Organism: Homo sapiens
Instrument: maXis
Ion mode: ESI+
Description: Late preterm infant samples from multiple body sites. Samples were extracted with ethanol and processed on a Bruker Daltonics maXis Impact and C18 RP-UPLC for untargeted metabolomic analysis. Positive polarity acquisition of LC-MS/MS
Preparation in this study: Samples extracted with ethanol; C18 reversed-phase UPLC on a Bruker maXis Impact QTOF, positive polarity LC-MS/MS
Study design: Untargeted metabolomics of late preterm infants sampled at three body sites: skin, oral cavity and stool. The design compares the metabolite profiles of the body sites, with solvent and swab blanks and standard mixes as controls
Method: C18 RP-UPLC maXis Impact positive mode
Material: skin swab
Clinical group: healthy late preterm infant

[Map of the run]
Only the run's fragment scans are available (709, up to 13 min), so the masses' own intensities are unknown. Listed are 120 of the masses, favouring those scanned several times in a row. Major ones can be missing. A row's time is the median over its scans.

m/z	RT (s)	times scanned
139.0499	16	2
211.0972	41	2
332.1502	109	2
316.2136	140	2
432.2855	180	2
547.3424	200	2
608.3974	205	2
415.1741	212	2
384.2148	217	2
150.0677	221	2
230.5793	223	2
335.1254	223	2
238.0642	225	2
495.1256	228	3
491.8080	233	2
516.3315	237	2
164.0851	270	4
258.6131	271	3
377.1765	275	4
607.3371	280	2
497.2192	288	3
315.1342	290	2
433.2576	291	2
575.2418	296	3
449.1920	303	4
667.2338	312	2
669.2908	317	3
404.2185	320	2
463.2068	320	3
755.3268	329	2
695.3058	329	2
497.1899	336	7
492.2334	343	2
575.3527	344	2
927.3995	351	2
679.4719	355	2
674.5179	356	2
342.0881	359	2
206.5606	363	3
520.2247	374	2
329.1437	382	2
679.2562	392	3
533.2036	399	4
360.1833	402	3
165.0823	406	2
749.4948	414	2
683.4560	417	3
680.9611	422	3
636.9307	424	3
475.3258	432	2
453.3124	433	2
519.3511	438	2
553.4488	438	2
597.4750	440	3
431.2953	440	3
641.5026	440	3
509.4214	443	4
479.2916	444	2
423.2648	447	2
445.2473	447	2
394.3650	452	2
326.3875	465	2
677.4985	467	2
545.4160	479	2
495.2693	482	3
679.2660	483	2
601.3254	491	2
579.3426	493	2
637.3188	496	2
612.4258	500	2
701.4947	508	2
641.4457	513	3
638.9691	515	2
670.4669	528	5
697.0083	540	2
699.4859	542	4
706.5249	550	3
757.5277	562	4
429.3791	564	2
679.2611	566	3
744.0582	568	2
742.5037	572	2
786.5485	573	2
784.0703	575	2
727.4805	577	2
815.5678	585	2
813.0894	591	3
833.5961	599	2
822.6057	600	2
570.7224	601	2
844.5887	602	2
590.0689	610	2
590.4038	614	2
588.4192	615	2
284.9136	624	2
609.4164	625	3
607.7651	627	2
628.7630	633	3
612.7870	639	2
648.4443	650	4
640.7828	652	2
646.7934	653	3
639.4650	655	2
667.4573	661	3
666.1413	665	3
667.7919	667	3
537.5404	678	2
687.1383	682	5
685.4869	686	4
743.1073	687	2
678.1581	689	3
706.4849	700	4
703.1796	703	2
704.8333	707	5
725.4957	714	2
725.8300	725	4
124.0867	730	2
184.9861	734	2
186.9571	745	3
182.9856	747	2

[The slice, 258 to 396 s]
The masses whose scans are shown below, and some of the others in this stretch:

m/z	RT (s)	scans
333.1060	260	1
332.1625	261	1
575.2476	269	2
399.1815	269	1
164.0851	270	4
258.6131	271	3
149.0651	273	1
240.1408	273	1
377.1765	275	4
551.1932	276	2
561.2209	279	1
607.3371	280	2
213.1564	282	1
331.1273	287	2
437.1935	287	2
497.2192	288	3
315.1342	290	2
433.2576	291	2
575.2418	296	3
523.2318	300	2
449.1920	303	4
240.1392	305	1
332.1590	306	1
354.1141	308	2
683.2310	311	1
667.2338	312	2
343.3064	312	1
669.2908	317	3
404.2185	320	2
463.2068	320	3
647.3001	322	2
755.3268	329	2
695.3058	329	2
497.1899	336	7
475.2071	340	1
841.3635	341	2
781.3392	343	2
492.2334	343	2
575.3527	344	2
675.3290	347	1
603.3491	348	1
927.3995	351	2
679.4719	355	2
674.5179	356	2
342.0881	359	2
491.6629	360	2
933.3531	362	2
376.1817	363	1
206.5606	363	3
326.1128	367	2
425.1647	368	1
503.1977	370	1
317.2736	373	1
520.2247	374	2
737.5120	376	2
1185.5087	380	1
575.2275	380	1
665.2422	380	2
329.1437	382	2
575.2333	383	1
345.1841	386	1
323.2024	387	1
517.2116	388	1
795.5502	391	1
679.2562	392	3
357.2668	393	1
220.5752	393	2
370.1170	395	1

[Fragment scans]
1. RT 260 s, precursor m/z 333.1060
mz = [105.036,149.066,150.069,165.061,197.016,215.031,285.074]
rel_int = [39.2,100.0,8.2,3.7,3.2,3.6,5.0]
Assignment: Tentative composition C19H18NaO4+. This ion alone may not settle the call. Much of the strong signal is not assigned to this ion.

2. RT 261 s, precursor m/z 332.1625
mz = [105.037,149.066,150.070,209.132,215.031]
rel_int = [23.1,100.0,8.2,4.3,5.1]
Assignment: Tentative composition C16H27ClNO4+. This scan alone may not settle the call. Much of the strong signal is not assigned to this ion.

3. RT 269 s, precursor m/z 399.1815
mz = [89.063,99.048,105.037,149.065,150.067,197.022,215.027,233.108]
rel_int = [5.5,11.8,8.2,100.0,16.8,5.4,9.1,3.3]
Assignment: Tentative composition C23H27O6+. This scan alone may not settle the call. Much of the strong signal is not assigned to this ion.

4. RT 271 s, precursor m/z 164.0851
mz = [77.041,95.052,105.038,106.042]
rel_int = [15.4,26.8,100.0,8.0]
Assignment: Candidate ion formulas, none certain: C5H14N3OS+, score 0.34.

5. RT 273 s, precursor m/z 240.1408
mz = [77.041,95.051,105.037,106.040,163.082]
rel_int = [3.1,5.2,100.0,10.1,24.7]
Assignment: Candidate ion formulas, none certain: C13H22NOS+, score 0.20.

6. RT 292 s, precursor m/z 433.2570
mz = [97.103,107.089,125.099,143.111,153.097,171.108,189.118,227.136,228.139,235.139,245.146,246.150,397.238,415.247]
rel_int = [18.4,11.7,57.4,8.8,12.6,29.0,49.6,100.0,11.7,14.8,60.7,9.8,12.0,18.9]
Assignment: Mass differences fit H2O to 415.247, 2 H2O to 397.238.

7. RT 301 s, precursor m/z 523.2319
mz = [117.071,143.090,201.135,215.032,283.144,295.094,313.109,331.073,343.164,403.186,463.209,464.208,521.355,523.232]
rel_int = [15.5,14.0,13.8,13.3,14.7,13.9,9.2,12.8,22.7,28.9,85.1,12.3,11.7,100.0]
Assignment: Mass differences fit C2H4O2 to 463.209, C6H12O6 to 343.164.

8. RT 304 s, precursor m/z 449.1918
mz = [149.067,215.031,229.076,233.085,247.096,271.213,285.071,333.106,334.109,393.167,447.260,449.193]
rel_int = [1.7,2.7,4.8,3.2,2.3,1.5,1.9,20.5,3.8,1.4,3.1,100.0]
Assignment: Candidate ion formulas, none certain: C22H29N2O8+, score 0.13.

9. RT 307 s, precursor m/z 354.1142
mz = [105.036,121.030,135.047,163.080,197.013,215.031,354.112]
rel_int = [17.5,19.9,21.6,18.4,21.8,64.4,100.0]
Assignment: Likely metal adduct ion. This scan alone may not settle the call. Confidence 0.69.

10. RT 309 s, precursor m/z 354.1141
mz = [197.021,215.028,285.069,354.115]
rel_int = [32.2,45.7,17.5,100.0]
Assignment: Likely metal adduct ion. This scan alone may not settle the call. Confidence 0.71.

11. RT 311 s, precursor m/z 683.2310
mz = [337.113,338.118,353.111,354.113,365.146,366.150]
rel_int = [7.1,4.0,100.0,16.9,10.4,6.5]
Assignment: Candidate ion formulas, none certain: C35H39O14+, score 0.14; C30H39N2O16+, score 0.12.

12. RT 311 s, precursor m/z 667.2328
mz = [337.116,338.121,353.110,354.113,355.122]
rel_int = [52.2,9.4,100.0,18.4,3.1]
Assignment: Candidate ion formulas, none certain: C25H39N4O17+, score 0.13.

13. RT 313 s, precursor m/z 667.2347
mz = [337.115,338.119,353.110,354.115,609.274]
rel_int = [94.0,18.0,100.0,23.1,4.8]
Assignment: Candidate ion formulas, none certain: C30H39N2O15+, score 0.12.

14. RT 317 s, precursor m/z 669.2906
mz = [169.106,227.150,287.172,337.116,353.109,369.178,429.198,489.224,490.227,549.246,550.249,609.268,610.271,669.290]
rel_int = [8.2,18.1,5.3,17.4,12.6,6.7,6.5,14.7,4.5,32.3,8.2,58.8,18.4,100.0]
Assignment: Mass differences fit C2H4O2 to 609.268, C6H12O6 to 489.224.

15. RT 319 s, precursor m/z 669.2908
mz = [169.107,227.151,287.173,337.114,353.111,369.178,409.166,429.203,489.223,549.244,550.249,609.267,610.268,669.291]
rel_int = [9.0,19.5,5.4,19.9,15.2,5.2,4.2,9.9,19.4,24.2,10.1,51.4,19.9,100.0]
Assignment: Mass differences fit C2H4O2 to 609.267, C6H12O6 to 489.223.

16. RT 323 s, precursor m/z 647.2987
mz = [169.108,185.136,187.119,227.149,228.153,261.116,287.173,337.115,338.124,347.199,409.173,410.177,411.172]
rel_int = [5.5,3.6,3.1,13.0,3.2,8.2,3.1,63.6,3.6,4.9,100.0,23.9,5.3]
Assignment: Tentative composition C30H47O15+. This ion alone may not settle the call. Confidence 0.68.
Assigned peaks: 337.115: C13H21O10+; 347.199: C24H27O2+; 409.173: C17H29O11+

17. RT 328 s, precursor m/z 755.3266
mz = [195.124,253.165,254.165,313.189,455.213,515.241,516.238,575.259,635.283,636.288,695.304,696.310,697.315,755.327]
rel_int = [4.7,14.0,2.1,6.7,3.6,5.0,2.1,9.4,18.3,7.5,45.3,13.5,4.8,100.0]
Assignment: Mass differences fit C2H4O2 to 695.304, C6H12O6 to 575.259.

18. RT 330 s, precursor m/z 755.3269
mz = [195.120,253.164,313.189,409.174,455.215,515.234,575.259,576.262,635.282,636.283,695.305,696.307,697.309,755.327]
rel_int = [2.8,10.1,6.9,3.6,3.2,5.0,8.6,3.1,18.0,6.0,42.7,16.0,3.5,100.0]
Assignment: Mass differences fit C2H4O2 to 695.305, C6H12O6 to 575.259.

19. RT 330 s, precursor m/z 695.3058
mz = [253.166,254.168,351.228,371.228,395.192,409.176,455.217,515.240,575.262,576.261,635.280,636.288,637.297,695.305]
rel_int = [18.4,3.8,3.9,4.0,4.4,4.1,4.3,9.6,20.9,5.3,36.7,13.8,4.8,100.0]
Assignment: Mass differences fit C2H4O2 to 635.280, C6H12O6 to 515.240. Candidate ion formulas, none certain: C36H48NaO12+, score 0.13.

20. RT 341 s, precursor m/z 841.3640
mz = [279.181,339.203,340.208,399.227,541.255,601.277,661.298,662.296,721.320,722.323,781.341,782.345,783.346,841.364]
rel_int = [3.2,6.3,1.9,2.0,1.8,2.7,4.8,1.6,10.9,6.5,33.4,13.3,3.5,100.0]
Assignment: Mass differences fit C2H4O2 to 781.341, C6H12O6 to 661.298.

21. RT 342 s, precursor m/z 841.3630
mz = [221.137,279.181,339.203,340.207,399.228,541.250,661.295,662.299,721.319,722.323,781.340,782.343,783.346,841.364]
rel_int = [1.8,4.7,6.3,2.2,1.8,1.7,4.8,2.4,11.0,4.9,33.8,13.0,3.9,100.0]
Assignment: Mass differences fit C2H4O2 to 781.340, C6H12O6 to 661.295.

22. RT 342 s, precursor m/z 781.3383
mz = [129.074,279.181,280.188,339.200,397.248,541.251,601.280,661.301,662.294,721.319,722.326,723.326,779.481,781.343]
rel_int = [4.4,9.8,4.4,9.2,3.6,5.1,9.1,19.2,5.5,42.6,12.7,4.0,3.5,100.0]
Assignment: Mass differences fit C2H4O2 to 721.319, C6H12O6 to 601.280.

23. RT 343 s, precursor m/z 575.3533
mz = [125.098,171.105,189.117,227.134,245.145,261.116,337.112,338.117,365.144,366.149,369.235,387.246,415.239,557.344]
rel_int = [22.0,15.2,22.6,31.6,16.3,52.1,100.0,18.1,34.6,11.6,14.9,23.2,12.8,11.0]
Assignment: Mass differences fit H2O to 557.344. By mass alone: 125.098 C8H13O+. Candidate ion formulas, none certain: C32H51N2O5S+, score 0.13.

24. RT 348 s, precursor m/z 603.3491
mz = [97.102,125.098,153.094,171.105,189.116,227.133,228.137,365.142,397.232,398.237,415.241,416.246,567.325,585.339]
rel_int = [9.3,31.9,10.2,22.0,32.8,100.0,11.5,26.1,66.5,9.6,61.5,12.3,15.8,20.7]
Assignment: Mass differences fit H2O to 585.339, 2 H2O to 567.325. By mass alone: 97.102 C7H13+.

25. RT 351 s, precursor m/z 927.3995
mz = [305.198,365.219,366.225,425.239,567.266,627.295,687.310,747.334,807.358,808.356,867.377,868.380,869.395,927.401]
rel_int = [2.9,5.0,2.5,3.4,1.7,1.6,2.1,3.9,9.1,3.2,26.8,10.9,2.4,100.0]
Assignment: Mass differences fit C2H4O2 to 867.377, C6H12O6 to 747.334.

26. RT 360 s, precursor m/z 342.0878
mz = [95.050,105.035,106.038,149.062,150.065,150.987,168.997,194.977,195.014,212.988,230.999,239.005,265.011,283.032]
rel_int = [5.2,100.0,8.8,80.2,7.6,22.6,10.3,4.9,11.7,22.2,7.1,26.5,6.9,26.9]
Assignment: Not annotated.

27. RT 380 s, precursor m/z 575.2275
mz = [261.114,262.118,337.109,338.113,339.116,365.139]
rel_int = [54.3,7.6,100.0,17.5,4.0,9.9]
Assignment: Tentative composition C31H36NaO9+. Confidence 0.60.
Assigned peaks: 261.114: C15H17O4+

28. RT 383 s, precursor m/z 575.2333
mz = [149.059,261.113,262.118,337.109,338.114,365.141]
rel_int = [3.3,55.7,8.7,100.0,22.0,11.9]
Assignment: Tentative composition C31H36NaO9+. This scan alone may not settle the call. Confidence 0.63.

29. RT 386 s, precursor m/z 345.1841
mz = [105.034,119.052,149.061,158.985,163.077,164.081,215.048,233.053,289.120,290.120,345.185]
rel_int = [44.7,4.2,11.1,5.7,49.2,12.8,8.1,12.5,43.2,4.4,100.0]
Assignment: Tentative composition C15H31NaO5P+. This scan alone may not settle the call. Confidence 0.68.
Assigned peaks: 105.034: C7H5O+; 149.061: C9H9O2+; 163.077: C10H11O2+; 233.053: C7H15NaO5P+; 289.120: C11H23NaO5P+ (C4H8 lost)
Candidates for C15H31O5P [M+Na]+, with the chance of each: 0.29 butyl 3-dibutoxyphosphorylpropanoate, CCCCOC(=O)CCP(=O)(OCCCC)OCCCC; 0.04 butyl 2-dibutoxyphosphorylpropanoate, CCCCOC(=O)C(C)P(=O)(OCCCC)OCCCC; 0.67 something else

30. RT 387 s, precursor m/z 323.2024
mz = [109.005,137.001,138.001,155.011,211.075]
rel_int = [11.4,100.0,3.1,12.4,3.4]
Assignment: Tentative composition C15H32O5P+. This scan alone may not settle the call. Confidence 0.68.
Assigned peaks: 109.005: C2H6O3P+; 137.001: C3H6O4P+; 155.011: C3H8O5P+
Candidates for C15H31O5P [M+H]+, with the chance of each: 0.31 butyl 3-dibutoxyphosphorylpropanoate, CCCCOC(=O)CCP(=O)(OCCCC)OCCCC; 0.69 something else

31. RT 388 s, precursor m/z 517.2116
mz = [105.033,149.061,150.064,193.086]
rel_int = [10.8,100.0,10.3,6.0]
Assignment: Tentative composition C27H33O10+. Confidence 0.90.
Assigned peaks: 105.033: C7H5O+; 149.061: C9H9O2+; 193.086: C11H13O3+

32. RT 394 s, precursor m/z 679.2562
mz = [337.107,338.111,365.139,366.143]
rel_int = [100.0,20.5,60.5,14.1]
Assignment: Tentative composition C38H40NaO10+. This ion alone may not settle the call. Confidence 0.72.

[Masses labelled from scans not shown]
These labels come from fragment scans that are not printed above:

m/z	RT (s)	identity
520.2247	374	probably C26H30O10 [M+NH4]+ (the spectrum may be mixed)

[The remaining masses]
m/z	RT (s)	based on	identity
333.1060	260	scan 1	tentatively C19H18NaO4+ (the spectrum may be mixed)
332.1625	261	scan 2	tentatively C16H27ClNO4+ (the spectrum may be mixed)
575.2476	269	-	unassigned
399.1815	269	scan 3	tentatively C23H27O6+ (the spectrum may be mixed)
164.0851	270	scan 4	unassigned
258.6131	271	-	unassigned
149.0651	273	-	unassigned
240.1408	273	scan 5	unassigned
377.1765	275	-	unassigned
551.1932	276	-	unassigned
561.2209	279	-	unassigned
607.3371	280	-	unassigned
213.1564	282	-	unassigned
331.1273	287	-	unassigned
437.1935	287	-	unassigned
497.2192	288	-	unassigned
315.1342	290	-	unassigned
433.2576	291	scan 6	unassigned
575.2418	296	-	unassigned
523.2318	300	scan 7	unassigned
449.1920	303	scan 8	unassigned
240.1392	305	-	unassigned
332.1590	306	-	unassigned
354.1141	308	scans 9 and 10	probably a metal adduct ion
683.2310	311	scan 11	unassigned
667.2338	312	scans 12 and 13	unassigned
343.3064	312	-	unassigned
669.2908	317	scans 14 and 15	unassigned
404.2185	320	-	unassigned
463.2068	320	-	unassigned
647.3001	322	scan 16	tentatively C30H47O15+
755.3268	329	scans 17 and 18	unassigned
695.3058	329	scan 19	unassigned
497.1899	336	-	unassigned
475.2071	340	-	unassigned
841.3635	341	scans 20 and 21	unassigned
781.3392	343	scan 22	unassigned
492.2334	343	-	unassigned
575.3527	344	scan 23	unassigned
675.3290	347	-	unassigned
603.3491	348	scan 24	unassigned
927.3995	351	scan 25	unassigned
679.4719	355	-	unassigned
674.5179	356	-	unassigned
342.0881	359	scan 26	unassigned
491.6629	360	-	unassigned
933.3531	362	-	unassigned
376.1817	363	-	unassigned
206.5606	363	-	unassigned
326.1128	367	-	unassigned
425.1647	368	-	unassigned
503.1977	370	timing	probably [M+H]+ of the molecule that gives 520.2247 (C26H30O10)
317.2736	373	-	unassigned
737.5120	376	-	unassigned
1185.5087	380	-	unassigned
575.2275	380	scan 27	tentatively C31H36NaO9+
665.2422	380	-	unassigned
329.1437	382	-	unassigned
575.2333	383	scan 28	tentatively C31H36NaO9+
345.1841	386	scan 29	tentatively C15H31NaO5P+
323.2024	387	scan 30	tentatively C15H32O5P+
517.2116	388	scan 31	tentatively C27H33O10+
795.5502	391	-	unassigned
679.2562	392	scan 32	tentatively C38H40NaO10+
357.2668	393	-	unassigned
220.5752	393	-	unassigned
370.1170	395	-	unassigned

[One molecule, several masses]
- At 374 s, 2 masses probably come from one molecule, C26H30O10: 520.2247 [M+NH4]+ and 503.1977 [M+H]+.